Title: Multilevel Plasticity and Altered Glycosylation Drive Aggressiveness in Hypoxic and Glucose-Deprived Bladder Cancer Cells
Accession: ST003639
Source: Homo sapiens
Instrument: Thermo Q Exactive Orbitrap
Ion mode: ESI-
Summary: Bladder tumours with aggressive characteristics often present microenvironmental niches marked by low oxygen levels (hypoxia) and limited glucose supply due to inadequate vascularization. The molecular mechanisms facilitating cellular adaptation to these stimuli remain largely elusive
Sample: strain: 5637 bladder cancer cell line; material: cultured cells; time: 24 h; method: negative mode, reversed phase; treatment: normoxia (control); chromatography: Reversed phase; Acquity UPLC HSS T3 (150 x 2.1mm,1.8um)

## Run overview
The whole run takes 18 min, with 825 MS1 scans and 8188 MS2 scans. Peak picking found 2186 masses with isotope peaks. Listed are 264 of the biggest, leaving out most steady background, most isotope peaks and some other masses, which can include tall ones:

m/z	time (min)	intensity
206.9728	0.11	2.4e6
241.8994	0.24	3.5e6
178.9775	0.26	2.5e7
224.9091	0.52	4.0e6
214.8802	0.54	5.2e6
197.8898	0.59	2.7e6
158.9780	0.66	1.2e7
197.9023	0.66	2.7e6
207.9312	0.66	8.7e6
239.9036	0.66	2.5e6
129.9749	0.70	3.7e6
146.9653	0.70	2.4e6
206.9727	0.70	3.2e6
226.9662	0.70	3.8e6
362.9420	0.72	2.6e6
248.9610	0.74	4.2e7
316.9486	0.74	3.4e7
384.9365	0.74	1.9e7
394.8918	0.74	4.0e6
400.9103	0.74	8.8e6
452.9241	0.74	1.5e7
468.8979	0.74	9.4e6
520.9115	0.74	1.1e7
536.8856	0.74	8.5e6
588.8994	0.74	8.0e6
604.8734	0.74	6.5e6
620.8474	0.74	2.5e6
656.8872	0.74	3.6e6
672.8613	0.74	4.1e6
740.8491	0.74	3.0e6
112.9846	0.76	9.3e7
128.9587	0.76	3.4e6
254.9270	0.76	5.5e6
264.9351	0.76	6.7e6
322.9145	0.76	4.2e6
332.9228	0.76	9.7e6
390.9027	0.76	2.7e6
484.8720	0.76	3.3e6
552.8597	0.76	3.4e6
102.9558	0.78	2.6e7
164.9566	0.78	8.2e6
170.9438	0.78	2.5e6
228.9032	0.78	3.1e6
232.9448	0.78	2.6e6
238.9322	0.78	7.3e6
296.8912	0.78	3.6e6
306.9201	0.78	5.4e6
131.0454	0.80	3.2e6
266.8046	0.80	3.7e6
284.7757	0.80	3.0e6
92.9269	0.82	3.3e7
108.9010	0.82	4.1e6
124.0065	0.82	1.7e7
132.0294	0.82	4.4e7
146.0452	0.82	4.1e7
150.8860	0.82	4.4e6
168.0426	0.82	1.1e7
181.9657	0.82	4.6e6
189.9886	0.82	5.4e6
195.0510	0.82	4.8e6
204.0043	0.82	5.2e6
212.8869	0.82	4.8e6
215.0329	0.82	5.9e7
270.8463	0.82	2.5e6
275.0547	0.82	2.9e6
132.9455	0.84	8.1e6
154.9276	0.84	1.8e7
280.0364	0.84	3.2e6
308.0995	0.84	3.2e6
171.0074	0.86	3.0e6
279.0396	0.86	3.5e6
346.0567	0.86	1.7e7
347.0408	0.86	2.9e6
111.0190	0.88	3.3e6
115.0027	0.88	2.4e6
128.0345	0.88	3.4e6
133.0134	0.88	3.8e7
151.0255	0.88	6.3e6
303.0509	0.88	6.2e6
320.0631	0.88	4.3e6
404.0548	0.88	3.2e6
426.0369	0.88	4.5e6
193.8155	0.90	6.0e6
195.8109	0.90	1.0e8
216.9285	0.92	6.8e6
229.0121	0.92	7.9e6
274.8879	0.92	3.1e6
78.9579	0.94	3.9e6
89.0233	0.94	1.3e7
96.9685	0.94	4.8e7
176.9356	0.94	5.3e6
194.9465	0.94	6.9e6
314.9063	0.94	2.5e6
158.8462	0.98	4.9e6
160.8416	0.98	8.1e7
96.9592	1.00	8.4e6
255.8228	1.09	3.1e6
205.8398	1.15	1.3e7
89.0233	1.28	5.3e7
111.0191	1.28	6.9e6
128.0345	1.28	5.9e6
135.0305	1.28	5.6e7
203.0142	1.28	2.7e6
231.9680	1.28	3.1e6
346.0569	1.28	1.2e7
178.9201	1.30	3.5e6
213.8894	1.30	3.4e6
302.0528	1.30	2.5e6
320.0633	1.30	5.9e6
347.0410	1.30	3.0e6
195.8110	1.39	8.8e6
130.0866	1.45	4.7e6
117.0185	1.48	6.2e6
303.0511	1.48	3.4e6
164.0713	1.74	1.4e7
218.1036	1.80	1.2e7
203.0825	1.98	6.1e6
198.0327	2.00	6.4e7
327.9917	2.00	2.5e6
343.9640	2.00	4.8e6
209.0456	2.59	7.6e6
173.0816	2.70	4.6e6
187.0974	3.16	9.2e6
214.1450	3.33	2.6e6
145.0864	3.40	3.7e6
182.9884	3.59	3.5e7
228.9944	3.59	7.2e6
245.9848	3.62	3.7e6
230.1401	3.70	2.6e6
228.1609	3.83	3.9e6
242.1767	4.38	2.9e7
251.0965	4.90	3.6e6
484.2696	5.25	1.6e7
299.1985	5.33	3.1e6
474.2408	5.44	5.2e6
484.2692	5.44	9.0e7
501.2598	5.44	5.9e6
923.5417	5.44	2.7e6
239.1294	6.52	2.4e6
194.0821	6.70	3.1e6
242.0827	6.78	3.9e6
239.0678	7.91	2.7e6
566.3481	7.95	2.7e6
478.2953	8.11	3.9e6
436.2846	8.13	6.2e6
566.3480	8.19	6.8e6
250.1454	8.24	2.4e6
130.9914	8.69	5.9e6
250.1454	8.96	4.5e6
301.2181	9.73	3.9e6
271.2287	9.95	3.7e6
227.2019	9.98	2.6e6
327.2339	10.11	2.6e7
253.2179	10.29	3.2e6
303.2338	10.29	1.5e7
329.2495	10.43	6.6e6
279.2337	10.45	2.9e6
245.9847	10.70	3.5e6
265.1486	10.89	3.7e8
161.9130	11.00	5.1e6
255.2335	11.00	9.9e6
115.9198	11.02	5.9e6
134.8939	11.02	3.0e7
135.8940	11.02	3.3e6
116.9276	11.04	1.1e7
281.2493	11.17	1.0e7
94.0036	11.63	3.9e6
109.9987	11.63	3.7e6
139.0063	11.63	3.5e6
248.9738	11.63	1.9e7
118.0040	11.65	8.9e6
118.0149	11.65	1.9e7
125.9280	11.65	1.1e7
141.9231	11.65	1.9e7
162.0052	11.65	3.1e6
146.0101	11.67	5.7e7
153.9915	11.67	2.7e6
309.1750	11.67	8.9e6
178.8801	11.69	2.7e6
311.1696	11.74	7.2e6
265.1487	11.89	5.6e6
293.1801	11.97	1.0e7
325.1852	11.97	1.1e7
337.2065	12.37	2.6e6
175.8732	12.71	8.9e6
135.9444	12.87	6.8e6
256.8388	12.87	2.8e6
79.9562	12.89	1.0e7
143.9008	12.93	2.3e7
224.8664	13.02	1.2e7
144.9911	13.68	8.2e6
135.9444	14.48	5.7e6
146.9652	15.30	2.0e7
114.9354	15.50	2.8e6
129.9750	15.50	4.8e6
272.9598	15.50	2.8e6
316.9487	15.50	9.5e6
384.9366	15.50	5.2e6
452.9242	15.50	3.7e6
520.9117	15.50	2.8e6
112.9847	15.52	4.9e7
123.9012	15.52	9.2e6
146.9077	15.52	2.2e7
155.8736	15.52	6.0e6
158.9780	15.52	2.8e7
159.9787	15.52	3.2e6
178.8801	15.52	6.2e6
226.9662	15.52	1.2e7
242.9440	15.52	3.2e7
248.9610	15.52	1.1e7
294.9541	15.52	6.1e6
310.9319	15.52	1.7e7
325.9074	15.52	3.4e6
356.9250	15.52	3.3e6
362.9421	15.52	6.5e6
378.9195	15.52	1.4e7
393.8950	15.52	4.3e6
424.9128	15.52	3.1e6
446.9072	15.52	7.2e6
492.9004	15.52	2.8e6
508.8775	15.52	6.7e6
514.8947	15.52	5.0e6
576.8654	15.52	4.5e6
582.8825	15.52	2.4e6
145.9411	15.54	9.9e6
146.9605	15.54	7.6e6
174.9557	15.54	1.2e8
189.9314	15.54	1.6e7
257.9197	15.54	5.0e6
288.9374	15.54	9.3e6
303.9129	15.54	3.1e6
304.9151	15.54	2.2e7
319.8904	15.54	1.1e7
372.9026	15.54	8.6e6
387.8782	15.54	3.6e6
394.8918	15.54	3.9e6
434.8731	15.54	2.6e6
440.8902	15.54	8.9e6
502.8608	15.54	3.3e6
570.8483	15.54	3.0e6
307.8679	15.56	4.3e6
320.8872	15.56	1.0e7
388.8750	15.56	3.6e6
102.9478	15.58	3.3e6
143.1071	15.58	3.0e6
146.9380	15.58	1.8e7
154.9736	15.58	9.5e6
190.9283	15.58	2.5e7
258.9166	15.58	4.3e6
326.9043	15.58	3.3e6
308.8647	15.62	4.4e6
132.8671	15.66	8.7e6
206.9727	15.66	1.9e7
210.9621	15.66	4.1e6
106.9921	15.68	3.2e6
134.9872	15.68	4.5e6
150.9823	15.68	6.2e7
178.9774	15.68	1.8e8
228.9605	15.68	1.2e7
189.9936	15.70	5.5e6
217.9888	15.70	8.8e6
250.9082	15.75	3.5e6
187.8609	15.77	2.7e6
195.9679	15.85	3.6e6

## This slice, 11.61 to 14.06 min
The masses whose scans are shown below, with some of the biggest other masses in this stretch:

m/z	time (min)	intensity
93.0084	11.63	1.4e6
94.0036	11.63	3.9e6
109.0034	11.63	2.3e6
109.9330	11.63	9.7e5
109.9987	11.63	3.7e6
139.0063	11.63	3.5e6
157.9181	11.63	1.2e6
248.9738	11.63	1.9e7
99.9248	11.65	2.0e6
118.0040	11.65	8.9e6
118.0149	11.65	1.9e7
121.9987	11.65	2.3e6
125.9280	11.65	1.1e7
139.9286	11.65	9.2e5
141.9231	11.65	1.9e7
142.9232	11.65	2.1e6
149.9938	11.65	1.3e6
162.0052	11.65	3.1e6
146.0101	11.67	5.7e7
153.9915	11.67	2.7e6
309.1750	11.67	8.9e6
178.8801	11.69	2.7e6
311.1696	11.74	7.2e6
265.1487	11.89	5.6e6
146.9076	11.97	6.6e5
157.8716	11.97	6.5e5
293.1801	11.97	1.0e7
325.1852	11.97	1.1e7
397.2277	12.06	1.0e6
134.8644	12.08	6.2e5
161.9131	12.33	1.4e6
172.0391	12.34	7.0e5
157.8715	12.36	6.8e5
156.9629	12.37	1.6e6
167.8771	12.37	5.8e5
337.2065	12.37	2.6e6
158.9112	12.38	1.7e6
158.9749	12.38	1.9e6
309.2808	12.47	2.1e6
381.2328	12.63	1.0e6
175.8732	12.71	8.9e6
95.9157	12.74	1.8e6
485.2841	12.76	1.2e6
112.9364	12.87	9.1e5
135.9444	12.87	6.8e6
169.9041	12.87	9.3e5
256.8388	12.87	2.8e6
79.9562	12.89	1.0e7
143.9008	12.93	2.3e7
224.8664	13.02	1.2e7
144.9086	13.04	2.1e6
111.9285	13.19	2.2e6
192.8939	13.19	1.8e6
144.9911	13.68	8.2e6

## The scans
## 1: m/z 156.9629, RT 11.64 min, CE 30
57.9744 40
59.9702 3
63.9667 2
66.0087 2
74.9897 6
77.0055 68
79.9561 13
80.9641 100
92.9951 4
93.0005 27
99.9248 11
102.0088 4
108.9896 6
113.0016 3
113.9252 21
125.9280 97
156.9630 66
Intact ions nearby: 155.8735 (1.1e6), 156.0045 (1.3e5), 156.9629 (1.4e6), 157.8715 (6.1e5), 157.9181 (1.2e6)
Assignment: Likely inorganic or metal-containing ion. Confidence 0.80.

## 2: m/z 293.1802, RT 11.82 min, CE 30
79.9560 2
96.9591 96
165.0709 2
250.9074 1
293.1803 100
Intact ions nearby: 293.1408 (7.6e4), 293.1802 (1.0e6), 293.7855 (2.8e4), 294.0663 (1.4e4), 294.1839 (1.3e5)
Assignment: Ion formula C14H29O4S-; adduct and structure open. A better scan would help confirm this.

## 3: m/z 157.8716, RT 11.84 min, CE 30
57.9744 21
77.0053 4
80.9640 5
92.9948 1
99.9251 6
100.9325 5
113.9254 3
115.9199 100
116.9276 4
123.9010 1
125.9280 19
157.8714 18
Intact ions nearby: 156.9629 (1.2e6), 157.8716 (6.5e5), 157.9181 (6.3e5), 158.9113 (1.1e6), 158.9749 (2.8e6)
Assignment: Likely inorganic or metal-containing ion. Confidence 0.80. The spectrum may be mixed.

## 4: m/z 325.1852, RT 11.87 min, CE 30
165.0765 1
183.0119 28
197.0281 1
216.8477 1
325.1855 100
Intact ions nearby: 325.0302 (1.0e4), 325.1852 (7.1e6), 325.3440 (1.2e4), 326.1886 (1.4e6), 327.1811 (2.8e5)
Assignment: [M-H]- of C18H30O3S; a weak lead is Dodecylbenzenesulfonic acid, CCCCCCCCCCCCc1ccc(S(=O)(=O)O)cc1 or something close to it. Confidence 0.58. Likely class: Benzene and substituted derivatives. A better scan would help confirm this.
Peak formulas, by exact mass: 183.0119 = C8H7O3S-; 197.0281 = C9H9O3S-; 325.1855 = precursor

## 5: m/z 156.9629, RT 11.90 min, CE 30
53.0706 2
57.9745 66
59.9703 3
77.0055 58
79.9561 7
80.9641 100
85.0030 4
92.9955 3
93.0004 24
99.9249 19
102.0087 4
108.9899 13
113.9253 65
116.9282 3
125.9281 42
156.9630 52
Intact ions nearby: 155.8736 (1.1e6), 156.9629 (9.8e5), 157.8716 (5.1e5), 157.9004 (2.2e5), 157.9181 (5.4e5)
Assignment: Likely inorganic or metal-containing ion. Confidence 0.80.

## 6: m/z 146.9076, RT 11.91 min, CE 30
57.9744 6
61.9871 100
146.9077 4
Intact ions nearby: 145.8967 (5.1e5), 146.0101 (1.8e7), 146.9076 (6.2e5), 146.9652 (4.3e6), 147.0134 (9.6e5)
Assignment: Likely inorganic or metal-containing ion. A better scan would help confirm this. Confidence 0.75. The spectrum may be mixed.

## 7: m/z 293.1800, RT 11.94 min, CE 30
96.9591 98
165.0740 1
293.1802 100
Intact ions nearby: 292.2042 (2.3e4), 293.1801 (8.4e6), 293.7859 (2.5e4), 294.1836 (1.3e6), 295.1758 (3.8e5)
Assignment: Ion formula C14H29O4S-; adduct and structure open. A better scan would help confirm this.

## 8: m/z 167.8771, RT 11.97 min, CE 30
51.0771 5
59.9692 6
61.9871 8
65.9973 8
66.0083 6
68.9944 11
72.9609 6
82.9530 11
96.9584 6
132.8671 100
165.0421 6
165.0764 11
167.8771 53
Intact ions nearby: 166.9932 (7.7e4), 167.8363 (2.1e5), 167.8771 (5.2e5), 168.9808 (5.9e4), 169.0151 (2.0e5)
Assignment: Likely inorganic or metal-containing ion. Confidence 0.80.

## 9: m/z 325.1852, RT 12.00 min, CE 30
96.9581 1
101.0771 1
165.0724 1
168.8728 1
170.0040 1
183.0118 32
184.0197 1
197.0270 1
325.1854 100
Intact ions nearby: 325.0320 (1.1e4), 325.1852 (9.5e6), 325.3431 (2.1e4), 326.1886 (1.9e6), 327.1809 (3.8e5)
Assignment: Ion formula C18H29O3S-; adduct and structure open. A better scan would help confirm this.

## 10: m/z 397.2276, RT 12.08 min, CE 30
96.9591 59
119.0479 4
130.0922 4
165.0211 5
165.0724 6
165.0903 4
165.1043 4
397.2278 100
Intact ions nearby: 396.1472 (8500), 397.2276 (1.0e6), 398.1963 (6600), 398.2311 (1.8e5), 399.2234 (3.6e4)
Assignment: Best ion formula, uncertain: C18H37O7S-. A better scan would help confirm this.

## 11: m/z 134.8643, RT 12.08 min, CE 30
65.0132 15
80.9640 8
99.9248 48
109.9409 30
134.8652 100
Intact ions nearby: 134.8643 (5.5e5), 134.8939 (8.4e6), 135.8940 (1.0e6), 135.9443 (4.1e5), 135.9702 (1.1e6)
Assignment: Likely inorganic or metal-containing ion. Confidence 0.80. The spectrum may be mixed.

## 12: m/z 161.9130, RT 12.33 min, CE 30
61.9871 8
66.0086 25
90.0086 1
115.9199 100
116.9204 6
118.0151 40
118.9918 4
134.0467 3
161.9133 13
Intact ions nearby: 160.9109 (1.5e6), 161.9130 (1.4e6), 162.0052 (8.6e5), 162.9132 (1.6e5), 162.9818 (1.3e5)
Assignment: Likely inorganic or metal-containing ion. Confidence 0.80.

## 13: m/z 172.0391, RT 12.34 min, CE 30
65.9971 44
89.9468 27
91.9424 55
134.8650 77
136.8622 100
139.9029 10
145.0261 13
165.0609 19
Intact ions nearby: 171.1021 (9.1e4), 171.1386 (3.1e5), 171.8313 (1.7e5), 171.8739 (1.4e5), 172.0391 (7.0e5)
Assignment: Likely inorganic or metal-containing ion. Confidence 0.80.

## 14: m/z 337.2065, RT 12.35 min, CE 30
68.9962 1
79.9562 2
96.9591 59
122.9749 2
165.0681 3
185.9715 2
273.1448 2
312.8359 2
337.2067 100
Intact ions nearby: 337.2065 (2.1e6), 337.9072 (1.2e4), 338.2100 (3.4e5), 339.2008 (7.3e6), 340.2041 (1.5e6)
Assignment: Best ion formula, uncertain: C16H33O5S-. A better scan would help confirm this.

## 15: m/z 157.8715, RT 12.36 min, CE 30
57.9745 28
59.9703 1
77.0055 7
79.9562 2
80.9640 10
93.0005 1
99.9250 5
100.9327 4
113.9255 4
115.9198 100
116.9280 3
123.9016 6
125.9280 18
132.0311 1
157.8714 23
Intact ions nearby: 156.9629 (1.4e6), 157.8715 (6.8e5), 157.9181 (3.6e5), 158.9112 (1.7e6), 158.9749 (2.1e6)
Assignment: Likely inorganic or metal-containing ion. Confidence 0.80.

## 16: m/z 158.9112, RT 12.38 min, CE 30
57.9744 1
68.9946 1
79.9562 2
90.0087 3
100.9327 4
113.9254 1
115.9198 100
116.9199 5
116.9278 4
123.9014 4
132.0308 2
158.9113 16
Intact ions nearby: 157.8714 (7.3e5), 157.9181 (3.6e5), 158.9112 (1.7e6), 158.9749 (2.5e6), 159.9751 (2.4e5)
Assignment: Likely inorganic or metal-containing ion. Confidence 0.80. The spectrum may be mixed.

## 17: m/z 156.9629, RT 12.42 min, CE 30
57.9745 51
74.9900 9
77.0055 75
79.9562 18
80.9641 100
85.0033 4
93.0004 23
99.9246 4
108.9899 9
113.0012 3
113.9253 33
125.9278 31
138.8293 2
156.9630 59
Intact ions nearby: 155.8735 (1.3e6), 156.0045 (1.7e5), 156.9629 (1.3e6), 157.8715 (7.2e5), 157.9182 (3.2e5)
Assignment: Likely inorganic or metal-containing ion. Confidence 0.80.

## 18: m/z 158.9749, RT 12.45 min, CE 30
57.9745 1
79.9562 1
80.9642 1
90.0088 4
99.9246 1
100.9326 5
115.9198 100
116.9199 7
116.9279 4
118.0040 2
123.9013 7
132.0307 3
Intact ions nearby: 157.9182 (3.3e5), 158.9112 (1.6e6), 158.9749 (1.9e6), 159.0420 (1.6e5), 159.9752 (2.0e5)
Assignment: Likely inorganic or metal-containing ion. Confidence 0.80. The spectrum may be mixed.

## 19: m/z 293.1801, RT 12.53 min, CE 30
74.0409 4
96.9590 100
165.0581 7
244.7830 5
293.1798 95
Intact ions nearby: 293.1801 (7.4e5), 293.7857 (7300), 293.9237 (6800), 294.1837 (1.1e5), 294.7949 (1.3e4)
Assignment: Ion formula C14H29O4S-; adduct and structure open. A better scan would help confirm this.

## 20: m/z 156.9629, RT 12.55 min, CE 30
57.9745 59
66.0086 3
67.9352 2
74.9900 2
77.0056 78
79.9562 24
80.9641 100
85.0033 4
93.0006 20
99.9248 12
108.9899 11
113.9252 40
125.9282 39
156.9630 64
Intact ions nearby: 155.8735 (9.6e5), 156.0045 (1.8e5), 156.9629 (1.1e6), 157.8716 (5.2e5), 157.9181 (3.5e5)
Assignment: Likely inorganic or metal-containing ion. Confidence 0.80.

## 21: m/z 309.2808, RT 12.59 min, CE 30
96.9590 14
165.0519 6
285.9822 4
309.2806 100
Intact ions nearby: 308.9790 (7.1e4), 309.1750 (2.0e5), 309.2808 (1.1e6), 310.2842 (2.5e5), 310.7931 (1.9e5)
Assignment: Best ion formula, uncertain: C20H37O2-.

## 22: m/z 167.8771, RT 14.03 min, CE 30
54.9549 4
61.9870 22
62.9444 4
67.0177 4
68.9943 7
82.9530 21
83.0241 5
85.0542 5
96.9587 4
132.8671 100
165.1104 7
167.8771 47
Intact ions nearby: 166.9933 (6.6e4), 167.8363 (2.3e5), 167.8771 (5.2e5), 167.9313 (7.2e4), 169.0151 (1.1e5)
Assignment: Likely inorganic or metal-containing ion. Confidence 0.80.

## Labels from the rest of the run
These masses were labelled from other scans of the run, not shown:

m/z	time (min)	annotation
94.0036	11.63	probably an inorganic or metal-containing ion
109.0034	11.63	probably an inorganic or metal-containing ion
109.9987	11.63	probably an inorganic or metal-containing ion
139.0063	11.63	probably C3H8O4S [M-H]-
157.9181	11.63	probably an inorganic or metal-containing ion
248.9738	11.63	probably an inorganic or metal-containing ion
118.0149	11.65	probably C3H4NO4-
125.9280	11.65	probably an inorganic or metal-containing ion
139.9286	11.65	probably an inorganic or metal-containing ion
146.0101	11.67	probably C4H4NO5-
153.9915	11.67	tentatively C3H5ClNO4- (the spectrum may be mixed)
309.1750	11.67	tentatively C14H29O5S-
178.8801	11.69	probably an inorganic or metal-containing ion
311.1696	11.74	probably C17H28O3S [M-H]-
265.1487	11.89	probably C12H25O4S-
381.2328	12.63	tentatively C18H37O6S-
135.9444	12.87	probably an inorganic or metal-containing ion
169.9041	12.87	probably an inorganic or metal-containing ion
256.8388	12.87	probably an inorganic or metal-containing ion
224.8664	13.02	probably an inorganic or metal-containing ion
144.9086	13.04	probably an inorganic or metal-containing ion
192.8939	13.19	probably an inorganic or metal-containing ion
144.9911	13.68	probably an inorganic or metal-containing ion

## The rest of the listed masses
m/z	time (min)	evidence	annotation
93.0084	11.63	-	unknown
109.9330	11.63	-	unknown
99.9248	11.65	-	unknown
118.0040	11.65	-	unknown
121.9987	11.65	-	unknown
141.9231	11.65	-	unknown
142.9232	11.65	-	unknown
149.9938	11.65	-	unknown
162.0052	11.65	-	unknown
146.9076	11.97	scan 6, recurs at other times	probably an inorganic or metal-containing ion (perhaps background, or a peak's tail)
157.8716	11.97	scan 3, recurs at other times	probably an inorganic or metal-containing ion (perhaps background, or a peak's tail)
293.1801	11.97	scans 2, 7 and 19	probably C14H29O4S-
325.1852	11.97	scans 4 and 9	tentatively Dodecylbenzenesulfonic acid or an isomer, C18H30O3S [M-H]-, usually a lab contaminant
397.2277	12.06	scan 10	tentatively C18H37O7S-
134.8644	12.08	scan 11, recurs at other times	probably an inorganic or metal-containing ion (perhaps background, or a peak's tail)
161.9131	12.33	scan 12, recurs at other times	probably an inorganic or metal-containing ion (perhaps background, or a peak's tail)
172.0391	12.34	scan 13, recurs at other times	probably an inorganic or metal-containing ion (perhaps background, or a peak's tail)
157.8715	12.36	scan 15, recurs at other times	probably an inorganic or metal-containing ion (perhaps background, or a peak's tail)
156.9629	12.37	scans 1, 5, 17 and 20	probably an inorganic or metal-containing ion
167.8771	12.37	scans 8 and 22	probably an inorganic or metal-containing ion
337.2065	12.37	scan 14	tentatively C16H33O5S-
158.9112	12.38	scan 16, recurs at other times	probably an inorganic or metal-containing ion (perhaps background, or a peak's tail)
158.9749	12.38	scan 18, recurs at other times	probably an inorganic or metal-containing ion (perhaps background, or a peak's tail)
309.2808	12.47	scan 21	tentatively C20H37O2-
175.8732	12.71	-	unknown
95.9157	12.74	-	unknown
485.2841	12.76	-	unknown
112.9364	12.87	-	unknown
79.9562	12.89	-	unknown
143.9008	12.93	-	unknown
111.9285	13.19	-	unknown